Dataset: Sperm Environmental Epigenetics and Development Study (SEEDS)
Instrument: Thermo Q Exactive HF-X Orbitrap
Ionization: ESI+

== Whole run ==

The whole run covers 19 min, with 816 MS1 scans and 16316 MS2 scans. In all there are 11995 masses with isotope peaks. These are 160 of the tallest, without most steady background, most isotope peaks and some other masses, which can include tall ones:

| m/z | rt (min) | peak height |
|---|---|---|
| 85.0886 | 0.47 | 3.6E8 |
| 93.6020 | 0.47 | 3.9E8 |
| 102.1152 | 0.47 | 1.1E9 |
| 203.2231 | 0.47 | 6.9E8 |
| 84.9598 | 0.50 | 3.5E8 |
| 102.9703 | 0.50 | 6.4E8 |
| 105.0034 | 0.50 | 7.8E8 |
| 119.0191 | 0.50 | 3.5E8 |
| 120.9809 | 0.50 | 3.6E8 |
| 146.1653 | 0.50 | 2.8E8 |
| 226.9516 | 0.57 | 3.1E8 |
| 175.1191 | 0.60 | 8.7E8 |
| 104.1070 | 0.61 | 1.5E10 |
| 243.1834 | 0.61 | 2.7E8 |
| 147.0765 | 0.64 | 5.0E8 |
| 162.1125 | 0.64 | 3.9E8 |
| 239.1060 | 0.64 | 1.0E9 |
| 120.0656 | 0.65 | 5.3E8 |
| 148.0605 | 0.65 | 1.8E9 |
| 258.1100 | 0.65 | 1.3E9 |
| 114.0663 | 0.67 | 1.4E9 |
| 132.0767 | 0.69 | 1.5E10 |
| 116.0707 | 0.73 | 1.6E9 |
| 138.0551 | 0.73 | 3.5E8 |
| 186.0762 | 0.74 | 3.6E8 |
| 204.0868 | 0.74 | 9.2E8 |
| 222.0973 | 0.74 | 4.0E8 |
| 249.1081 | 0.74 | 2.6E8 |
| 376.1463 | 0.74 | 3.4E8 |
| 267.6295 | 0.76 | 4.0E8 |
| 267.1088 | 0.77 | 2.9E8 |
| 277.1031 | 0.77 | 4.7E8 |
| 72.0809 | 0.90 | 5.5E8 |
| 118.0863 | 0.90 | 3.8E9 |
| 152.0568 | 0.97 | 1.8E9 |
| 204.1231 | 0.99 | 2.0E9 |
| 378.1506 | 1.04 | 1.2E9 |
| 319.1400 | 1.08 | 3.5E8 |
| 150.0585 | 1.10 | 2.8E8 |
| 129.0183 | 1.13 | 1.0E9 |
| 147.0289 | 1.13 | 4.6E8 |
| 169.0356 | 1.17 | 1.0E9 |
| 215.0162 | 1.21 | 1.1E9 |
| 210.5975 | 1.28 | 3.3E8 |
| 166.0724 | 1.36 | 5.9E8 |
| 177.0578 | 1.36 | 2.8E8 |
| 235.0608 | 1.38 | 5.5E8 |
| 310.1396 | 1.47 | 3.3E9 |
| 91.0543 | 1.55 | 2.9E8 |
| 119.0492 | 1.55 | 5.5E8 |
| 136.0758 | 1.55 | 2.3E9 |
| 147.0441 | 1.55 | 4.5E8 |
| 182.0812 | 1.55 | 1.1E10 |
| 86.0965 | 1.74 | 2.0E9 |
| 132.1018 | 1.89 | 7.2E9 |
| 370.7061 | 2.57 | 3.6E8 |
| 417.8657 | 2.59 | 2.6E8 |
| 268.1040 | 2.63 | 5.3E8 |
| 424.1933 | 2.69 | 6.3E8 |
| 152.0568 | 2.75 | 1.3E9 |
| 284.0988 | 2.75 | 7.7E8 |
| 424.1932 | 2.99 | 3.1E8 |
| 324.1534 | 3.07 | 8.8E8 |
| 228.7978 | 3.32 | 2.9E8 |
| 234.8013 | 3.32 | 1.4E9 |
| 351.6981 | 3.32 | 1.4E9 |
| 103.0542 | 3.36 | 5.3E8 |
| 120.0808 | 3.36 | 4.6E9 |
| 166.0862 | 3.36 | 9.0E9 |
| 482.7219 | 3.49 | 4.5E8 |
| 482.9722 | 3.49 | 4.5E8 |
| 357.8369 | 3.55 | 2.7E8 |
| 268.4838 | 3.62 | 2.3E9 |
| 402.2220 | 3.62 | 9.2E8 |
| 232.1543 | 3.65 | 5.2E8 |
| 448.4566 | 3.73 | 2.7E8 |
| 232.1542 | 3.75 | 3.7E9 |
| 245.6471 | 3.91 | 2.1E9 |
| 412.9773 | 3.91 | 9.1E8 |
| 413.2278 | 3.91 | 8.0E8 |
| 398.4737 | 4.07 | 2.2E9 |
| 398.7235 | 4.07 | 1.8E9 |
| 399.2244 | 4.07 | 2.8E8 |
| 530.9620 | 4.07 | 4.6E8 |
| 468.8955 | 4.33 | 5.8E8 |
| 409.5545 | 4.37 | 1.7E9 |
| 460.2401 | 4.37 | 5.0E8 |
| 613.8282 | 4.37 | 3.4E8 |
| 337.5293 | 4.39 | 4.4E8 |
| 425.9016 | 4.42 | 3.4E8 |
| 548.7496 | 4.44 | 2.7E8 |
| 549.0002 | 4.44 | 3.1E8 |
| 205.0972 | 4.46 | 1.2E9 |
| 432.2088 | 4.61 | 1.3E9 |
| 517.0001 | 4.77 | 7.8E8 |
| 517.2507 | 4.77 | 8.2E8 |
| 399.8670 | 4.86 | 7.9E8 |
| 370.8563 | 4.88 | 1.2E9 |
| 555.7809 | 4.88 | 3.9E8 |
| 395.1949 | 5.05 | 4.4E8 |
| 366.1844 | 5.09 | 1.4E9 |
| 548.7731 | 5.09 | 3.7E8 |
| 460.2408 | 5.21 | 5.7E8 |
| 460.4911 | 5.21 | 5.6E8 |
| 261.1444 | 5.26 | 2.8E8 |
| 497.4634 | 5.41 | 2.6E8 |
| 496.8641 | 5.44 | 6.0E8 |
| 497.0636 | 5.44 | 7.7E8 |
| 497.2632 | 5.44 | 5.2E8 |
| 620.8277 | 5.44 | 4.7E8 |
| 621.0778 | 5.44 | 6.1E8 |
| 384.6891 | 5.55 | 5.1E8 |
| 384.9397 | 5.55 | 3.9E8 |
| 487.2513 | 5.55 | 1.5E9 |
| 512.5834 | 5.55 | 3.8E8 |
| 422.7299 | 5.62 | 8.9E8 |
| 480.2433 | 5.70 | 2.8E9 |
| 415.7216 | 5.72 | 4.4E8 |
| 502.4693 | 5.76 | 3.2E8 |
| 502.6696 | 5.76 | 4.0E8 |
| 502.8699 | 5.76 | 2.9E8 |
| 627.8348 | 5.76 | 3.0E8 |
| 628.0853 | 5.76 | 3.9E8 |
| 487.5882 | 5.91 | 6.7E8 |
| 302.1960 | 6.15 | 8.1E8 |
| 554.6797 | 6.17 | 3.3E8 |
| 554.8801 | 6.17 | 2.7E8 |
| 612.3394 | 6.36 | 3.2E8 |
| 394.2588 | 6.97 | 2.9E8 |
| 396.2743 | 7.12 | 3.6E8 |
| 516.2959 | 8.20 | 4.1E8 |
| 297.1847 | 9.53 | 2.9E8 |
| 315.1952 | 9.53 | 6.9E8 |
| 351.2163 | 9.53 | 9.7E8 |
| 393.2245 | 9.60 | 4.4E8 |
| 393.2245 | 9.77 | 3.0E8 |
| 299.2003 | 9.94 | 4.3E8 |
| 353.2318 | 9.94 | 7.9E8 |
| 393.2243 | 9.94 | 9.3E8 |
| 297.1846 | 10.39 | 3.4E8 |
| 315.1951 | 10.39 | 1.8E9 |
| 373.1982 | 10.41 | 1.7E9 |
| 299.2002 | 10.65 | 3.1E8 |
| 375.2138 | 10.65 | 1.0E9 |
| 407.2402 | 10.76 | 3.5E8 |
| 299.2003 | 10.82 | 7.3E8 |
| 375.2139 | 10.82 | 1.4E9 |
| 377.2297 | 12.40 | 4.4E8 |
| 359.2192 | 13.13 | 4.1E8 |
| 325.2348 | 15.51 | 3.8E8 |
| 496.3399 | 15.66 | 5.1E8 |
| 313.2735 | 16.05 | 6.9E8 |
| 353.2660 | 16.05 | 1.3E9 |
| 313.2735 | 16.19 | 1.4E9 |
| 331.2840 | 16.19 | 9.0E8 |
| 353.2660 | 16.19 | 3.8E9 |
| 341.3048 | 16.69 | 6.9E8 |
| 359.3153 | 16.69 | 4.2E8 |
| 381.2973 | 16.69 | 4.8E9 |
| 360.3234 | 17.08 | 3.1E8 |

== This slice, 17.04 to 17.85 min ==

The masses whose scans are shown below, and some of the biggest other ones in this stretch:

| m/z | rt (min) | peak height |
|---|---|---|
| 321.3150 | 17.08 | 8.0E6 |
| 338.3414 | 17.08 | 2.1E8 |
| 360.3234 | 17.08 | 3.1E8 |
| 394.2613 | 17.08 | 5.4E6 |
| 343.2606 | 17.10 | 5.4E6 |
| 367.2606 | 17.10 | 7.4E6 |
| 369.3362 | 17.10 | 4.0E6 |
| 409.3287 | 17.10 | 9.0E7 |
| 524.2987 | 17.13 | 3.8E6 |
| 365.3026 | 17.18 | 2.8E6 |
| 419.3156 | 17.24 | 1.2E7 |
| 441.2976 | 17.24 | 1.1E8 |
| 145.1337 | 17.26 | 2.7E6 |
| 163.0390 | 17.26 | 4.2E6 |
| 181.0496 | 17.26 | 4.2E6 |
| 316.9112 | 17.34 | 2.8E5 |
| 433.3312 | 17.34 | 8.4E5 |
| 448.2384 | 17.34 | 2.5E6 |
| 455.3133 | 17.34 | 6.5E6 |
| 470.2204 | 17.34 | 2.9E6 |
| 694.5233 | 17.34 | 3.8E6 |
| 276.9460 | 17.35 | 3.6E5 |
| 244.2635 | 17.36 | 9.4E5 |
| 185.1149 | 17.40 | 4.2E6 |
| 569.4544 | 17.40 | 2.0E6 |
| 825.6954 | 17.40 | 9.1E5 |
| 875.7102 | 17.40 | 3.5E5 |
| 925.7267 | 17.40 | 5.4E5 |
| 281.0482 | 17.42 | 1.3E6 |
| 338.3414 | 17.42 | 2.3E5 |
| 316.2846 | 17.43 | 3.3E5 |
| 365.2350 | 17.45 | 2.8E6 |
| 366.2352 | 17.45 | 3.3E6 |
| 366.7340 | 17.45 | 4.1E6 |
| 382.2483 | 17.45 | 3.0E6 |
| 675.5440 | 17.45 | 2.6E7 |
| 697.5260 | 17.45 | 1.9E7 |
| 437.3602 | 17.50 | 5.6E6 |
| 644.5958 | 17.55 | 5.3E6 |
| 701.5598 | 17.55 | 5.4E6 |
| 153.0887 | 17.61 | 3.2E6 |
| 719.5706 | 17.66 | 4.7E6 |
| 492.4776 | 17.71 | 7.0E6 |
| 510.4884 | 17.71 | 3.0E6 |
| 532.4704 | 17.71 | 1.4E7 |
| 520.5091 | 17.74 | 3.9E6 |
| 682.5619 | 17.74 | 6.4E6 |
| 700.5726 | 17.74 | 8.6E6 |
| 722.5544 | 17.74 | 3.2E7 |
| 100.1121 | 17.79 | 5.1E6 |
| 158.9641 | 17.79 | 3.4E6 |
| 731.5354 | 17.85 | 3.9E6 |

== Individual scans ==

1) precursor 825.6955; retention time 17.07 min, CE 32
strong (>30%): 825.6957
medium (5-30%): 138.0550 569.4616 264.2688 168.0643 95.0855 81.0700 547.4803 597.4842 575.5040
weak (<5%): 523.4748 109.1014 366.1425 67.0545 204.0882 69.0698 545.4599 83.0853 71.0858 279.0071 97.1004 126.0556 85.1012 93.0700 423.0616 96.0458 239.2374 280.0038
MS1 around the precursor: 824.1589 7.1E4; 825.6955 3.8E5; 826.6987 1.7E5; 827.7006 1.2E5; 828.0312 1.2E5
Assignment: Best ion formula, uncertain: C51H94NaO6+. A better scan would help confirm this.

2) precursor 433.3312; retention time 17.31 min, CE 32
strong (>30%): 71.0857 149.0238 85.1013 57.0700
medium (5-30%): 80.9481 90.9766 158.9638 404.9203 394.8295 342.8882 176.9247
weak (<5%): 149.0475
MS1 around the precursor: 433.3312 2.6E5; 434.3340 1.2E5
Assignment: Likely formula C27H44O4 ([M+H]+, ion C27H45O4+). Likely class: Benzene and substituted derivatives.
Assigned peaks:
- 57.0700 = C4H9+
- 71.0857 = C5H11+
- 85.1013 = C6H13+
- 149.0238 = C8H5O3+
Structure candidates for C27H44O4 [M+H]+, most likely first:
- CC(C)CCCCCCCOC(=O)c1ccccc1C(=O)OCCCCCCC(C)C (0.14)
- 2-O-decyl 1-O-nonyl benzene-1,2-dicarboxylate, CCCCCCCCCCOC(=O)c1ccccc1C(=O)OCCCCCCCCC (0.09)
- other (0.77)

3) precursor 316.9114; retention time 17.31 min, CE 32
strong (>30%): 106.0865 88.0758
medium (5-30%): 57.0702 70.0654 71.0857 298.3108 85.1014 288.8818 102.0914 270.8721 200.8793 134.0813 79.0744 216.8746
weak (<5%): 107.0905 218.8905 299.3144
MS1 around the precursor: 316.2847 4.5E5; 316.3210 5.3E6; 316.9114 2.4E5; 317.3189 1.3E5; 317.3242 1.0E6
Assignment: Small ions: 106.0865 C4H12NO2+, 102.0914 C5H12NO+, 88.0758 C4H10NO+, 85.1014 C6H13+, 71.0857 C5H11+, 70.0654 C4H8N+, 57.0702 C4H9+. Possible markers: 70.0654 (proline immonium). No confident formula. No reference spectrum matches. The spectrum may be mixed.

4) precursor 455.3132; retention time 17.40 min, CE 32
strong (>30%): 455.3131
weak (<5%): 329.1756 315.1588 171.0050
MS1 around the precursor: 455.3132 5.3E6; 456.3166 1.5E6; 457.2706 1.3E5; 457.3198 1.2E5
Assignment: Comes out with scan 2, and together they fit one molecule, C27H44O4, as [M+H]+ there and [M+Na]+ here. That would make the ion C27H44NaO4+.

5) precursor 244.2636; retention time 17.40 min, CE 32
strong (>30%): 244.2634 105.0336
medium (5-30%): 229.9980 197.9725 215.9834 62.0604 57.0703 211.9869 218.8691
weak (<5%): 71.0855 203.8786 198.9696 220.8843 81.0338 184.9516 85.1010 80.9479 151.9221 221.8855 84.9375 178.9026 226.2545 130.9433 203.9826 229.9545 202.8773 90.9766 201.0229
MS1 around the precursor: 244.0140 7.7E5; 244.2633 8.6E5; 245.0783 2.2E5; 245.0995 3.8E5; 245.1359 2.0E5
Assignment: Likely formula C15H33NO ([M+H]+, ion C15H34NO+). The spectrum may be mixed.

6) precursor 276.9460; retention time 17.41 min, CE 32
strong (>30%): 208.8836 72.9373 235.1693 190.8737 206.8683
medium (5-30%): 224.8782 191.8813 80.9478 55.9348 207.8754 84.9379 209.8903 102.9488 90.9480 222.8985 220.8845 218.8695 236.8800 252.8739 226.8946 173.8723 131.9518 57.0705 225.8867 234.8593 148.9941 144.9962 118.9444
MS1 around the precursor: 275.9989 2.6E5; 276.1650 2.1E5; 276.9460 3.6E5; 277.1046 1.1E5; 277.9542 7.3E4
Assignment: Likely inorganic or metal-containing ion.

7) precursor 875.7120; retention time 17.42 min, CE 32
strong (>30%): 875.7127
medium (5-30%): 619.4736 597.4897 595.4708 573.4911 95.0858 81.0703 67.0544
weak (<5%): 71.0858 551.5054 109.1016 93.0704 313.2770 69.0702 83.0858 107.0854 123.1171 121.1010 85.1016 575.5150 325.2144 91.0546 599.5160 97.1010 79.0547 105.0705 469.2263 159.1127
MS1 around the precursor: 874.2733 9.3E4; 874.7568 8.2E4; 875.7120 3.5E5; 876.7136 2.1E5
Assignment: Ion formula C55H96NaO6+; adduct and structure open.
Assigned peaks:
- 67.0544 = C5H7+
- 69.0702 = C5H9+
- 71.0858 = C5H11+
- 79.0547 = C6H7+
- 81.0703 = C6H9+
- 83.0858 = C6H11+
- 85.1016 = C6H13+
- 91.0546 = C7H7+
- 93.0704 = C7H9+
- 95.0858 = C7H11+
- 97.1010 = C7H13+
- 105.0705 = C8H9+
- 107.0854 = C8H11+
- 109.1016 = C8H13+
- 121.1010 = C9H13+
- 123.1171 = C9H15+
- 325.2144 = C20H30NaO2+
- 551.5054 = C35H67O4+
- 575.5150 = C39H68NaO+
- 597.4897 = C39H65O4+
- 599.5160 = C41H68NaO+
- 875.7127 = precursor

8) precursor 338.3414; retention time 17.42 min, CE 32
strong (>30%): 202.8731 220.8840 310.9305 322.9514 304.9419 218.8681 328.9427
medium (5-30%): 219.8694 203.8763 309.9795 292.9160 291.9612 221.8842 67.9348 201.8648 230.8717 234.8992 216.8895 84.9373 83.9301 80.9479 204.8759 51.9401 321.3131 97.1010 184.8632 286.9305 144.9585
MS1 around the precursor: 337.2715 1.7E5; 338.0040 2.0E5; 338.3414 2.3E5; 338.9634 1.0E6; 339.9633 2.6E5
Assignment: Best ion formula, uncertain: C22H44NO+. Some main peaks are unassigned, so the spectrum may be mixed. The spectrum may be mixed.

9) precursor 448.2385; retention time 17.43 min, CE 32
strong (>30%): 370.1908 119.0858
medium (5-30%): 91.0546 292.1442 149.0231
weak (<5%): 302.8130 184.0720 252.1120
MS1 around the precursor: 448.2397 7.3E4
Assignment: Level 3: C30H29N3O | [M+H]+ | 2-(2H-Benzotriazol-2-yl)-4,6-bis(1-methyl-1-phenylethyl)phenol or isomer | CC(C)(c1ccccc1)c1cc(-n2nc3ccccc3n2)c(O)c(C(C)(C)c2ccccc2)c1.
Assigned peaks:
- 91.0546 = C7H7+
- 119.0858 = C9H11+
- 292.1442 = C18H18N3O+
- 370.1908 = C24H24N3O+

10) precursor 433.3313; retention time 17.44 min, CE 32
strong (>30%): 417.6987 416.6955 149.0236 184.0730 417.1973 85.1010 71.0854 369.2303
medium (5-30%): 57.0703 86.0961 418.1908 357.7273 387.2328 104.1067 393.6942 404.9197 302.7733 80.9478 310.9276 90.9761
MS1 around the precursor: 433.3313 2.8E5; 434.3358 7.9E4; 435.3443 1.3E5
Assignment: Small ions: 104.1067 C5H14NO+, 86.0961 C5H12N+, 85.1010 C6H13+, 71.0854 C5H11+, 57.0703 C4H9+. Possible markers: 104.1067 (choline). No confident formula. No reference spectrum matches.

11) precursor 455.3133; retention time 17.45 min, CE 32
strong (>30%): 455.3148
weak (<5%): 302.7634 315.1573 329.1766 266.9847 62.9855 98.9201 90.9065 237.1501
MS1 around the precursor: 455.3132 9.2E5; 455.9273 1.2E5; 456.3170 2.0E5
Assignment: Appears at about the same time as scan 2, and the two masses fit one molecule, C27H44O4, as [M+H]+ there and [M+Na]+ here. That would make the ion C27H44NaO4+.

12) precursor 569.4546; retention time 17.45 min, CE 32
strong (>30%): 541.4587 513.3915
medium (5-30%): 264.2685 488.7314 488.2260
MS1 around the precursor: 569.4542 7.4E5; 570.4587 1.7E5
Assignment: Precursor loses CO to 541.4587, C4H8 to 513.3915. Ranked ion formulas (unconfirmed): C32H61N2O6+ 0.10. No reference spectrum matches.

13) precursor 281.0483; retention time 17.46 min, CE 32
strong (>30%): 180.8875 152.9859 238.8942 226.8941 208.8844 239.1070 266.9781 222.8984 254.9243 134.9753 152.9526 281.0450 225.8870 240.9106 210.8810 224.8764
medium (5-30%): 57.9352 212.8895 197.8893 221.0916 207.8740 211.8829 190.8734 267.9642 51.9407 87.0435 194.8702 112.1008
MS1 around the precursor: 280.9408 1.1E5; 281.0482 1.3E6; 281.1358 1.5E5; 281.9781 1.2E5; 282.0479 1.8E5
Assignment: Likely inorganic or metal-containing ion.

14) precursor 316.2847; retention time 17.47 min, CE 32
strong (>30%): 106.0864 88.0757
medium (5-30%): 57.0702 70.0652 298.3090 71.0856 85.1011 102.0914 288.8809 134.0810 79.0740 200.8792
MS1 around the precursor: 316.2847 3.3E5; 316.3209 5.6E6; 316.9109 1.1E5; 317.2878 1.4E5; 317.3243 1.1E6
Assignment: Ion formula C18H38NO3+; adduct and structure open.
Assigned peaks:
- 57.0702 = C4H9+
- 70.0652 = C4H8N+
- 71.0856 = C5H11+
- 85.1011 = C6H13+
- 88.0757 = C4H10NO+
- 102.0914 = C5H12NO+
- 106.0864 = C4H12NO2+
- 134.0810 = C5H12NO3+
Structure candidates for C18H37NO3 [M+H]+, most likely first:
- N,N-bis(2-hydroxyethyl)tetradecanamide, CCCCCCCCCCCCCC(=O)N(CCO)CCO (0.25)
- other (0.75)

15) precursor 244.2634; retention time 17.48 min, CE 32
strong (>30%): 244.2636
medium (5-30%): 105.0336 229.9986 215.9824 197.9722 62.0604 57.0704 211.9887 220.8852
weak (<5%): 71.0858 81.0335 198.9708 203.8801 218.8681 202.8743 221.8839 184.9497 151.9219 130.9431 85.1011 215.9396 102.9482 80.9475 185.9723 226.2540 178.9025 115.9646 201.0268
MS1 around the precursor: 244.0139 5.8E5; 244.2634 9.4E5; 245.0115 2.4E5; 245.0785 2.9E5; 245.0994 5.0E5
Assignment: Likely formula C15H33NO ([M+H]+, ion C15H34NO+). The spectrum may be mixed.

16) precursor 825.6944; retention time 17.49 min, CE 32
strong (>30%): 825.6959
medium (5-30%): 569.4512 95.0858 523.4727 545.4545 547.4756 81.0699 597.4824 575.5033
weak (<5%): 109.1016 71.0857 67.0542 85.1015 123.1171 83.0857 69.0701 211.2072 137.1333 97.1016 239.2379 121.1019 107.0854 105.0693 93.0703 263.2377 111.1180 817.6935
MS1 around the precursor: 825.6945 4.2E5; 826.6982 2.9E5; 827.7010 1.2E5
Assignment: Best ion formula, uncertain: C51H94NaO6+.
Assigned peaks:
- 67.0542 = C5H7+
- 69.0701 = C5H9+
- 71.0857 = C5H11+
- 81.0699 = C6H9+
- 83.0857 = C6H11+
- 85.1015 = C6H13+
- 93.0703 = C7H9+
- 95.0858 = C7H11+
- 97.1016 = C7H13+
- 105.0693 = C8H9+
- 107.0854 = C8H11+
- 109.1016 = C8H13+
- 121.1019 = C9H13+
- 123.1171 = C9H15+
- 137.1333 = C10H17+
- 239.2379 = C16H31O+
- 263.2377 = C18H31O+
- 523.4727 = C33H63O4+
- 545.4545 = C33H62NaO4+
- 825.6959 = precursor

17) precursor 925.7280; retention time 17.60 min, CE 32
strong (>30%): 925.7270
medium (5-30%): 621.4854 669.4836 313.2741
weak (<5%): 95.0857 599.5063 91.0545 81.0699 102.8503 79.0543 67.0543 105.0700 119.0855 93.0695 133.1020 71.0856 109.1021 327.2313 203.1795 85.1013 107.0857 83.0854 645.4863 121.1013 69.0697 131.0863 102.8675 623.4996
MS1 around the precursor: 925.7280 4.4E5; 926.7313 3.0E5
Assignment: Likely formula C59H98O6 ([M+Na]+, ion C59H98NaO6+).
Assigned peaks:
- 67.0543 = C5H7+
- 69.0697 = C5H9+
- 71.0856 = C5H11+
- 79.0543 = C6H7+
- 81.0699 = C6H9+
- 83.0854 = C6H11+
- 85.1013 = C6H13+
- 91.0545 = C7H7+
- 93.0695 = C7H9+
- 95.0857 = C7H11+
- 105.0700 = C8H9+
- 107.0857 = C8H11+
- 109.1021 = C8H13+
- 119.0855 = C9H11+
- 121.1013 = C9H13+
- 131.0863 = C10H11+
- 133.1020 = C10H13+
- 203.1795 = C15H23+
- 313.2741 = C19H37O3+
- 327.2313 = C22H31O2+
- 621.4854 = C39H66NaO4+
- 623.4996 = C39H68NaO4+
- 669.4836 = C43H66NaO4+
- 925.7270 = precursor

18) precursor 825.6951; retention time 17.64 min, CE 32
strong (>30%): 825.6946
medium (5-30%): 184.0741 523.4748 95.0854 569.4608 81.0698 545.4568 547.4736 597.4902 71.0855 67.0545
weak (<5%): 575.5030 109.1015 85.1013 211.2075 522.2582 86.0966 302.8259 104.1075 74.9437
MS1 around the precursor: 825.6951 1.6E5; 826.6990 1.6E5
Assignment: Small ions: 109.1015 C8H13+, 104.1075 C5H14NO+, 95.0854 C7H11+, 86.0966 C5H12N+, 85.1013 C6H13+, 81.0698 C6H9+, 71.0855 C5H11+, 67.0545 C5H7+. Possible markers: 104.1075 (choline). No confident formula. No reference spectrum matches.

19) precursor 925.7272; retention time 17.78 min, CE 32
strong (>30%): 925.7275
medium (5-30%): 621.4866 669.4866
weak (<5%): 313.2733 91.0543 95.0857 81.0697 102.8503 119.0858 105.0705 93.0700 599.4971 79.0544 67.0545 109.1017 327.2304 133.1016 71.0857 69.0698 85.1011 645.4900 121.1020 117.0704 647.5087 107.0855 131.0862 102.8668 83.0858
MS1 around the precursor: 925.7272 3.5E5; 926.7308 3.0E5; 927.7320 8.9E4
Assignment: Likely formula C59H98O6 ([M+Na]+, ion C59H98NaO6+).
Assigned peaks:
- 67.0545 = C5H7+
- 69.0698 = C5H9+
- 71.0857 = C5H11+
- 79.0544 = C6H7+
- 81.0697 = C6H9+
- 83.0858 = C6H11+
- 85.1011 = C6H13+
- 91.0543 = C7H7+
- 93.0700 = C7H9+
- 95.0857 = C7H11+
- 105.0705 = C8H9+
- 107.0855 = C8H11+
- 109.1017 = C8H13+
- 117.0704 = C9H9+
- 119.0858 = C9H11+
- 121.1020 = C9H13+
- 131.0862 = C10H11+
- 133.1016 = C10H13+
- 313.2733 = C19H37O3+
- 327.2304 = C20H32NaO2+
- 645.4900 = C43H65O4+
- 669.4866 = C43H66NaO4+
- 925.7275 = precursor

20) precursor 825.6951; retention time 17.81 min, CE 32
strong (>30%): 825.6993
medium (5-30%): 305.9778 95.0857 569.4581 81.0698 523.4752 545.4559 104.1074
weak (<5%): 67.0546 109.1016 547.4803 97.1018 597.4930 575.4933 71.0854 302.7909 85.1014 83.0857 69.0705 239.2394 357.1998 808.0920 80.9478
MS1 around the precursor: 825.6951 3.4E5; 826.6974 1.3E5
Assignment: Best ion formula, uncertain: C51H94NaO6+. A better scan would help confirm this.

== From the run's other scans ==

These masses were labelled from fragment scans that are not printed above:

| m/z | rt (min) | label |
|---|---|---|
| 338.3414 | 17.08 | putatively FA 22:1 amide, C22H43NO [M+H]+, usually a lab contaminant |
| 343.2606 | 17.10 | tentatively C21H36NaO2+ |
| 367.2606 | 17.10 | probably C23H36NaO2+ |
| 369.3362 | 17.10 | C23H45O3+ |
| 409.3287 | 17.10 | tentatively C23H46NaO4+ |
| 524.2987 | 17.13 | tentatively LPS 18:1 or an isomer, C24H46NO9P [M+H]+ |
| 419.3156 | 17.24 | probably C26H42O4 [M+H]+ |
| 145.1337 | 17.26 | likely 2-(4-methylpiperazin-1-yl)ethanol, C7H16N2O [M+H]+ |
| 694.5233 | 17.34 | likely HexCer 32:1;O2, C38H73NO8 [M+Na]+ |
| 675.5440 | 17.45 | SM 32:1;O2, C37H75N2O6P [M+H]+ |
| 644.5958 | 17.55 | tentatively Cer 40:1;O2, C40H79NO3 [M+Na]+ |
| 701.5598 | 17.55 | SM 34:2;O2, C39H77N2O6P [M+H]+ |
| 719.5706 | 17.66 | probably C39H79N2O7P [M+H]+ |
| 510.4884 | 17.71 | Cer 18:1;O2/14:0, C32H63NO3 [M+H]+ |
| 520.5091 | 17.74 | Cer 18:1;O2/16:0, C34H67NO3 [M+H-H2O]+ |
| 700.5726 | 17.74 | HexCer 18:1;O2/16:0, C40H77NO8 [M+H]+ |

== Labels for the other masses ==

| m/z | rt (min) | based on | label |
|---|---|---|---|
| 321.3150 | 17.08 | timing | probably [M+H-NH3]+ of the molecule that gives 338.3414 (putatively FA 22:1 amide), usually a lab contaminant |
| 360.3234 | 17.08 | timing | probably [M+Na]+ of the molecule that gives 338.3414 (putatively FA 22:1 amide), usually a lab contaminant |
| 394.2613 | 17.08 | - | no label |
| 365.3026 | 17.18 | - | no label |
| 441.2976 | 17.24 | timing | probably [M+Na]+ of the molecule that gives 419.3156 (C26H42O4) |
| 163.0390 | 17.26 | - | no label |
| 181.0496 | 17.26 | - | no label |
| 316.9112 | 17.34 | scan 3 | no label |
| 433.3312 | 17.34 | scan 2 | probably C27H44O4 [M+H]+ |
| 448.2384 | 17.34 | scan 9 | tentatively 2-(2H-Benzotriazol-2-yl)-4,6-bis(1-methyl-1-phenylethyl)phenol or an isomer, C30H29N3O [M+H]+, usually a lab contaminant |
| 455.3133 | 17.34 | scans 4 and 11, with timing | probably [M+Na]+ of the molecule that gives 433.3312 (C27H44O4) |
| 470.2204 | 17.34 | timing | probably [M+Na]+ of the molecule that gives 448.2384 (C30H29N3O), usually a lab contaminant |
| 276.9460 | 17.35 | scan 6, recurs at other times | probably an inorganic or metal-containing ion (perhaps background, or a peak's tail) |
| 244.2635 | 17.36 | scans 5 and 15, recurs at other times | probably C15H33NO [M+H]+ (the spectrum may be mixed) (perhaps background, or a peak's tail) |
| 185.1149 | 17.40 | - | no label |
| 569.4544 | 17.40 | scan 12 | no label |
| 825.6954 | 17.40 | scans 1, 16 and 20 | tentatively C51H94NaO6+ |
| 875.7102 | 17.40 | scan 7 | C55H96NaO6+ |
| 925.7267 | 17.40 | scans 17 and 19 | probably C59H98O6 [M+Na]+ |
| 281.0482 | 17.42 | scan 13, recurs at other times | probably an inorganic or metal-containing ion (perhaps background, or a peak's tail) |
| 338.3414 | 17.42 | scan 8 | tentatively C22H44NO+ (the spectrum may be mixed) |
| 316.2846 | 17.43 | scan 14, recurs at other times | C18H38NO3+ (perhaps background, or a peak's tail) |
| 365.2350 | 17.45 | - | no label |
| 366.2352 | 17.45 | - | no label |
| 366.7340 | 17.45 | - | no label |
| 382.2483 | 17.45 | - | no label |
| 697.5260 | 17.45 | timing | probably [M+Na]+ of the molecule that gives 675.5440 (SM 32:1;O2) |
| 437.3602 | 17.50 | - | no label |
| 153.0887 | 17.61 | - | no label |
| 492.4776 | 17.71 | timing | probably [M+H-H2O]+ of the molecule that gives 510.4884 (Cer 18:1;O2/14:0) |
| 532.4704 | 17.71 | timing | probably [M+Na]+ of the molecule that gives 510.4884 (Cer 18:1;O2/14:0) |
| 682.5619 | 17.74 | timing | probably [M+H-H2O]+ of the molecule that gives 700.5726 (HexCer 18:1;O2/16:0) |
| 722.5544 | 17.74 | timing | probably [M+Na]+ of the molecule that gives 700.5726 (HexCer 18:1;O2/16:0) |
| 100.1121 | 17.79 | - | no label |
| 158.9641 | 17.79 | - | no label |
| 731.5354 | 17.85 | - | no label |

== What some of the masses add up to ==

- At 17.08 min, 3 masses probably come from one molecule, putatively FA 22:1 amide (C22H43NO), usually a lab contaminant: 338.3414 [M+H]+, 360.3234 [M+Na]+ and 321.3150 [M+H-NH3]+.
- At 17.24 min, 2 masses probably come from one molecule, C26H42O4: 419.3156 [M+H]+ and 441.2976 [M+Na]+.
- At 17.34 min, 2 masses probably come from one molecule, tentatively 2-(2H-Benzotriazol-2-yl)-4,6-bis(1-methyl-1-phenylethyl)phenol or an isomer (C30H29N3O), usually a lab contaminant: 448.2384 [M+H]+ and 470.2204 [M+Na]+.
- At 17.34 min, 2 masses probably come from one molecule, C27H44O4: 433.3312 [M+H]+ and 455.3133 [M+Na]+.
- At 17.45 min, 2 masses probably come from one molecule, SM 32:1;O2 (C37H75N2O6P): 675.5440 [M+H]+ and 697.5260 [M+Na]+.
- At 17.71 min, 3 masses probably come from one molecule, Cer 18:1;O2/14:0 (C32H63NO3): 510.4884 [M+H]+, 532.4704 [M+Na]+ and 492.4776 [M+H-H2O]+.
- At 17.74 min, 3 masses probably come from one molecule, HexCer 18:1;O2/16:0 (C40H77NO8): 700.5726 [M+H]+, 722.5544 [M+Na]+ and 682.5619 [M+H-H2O]+.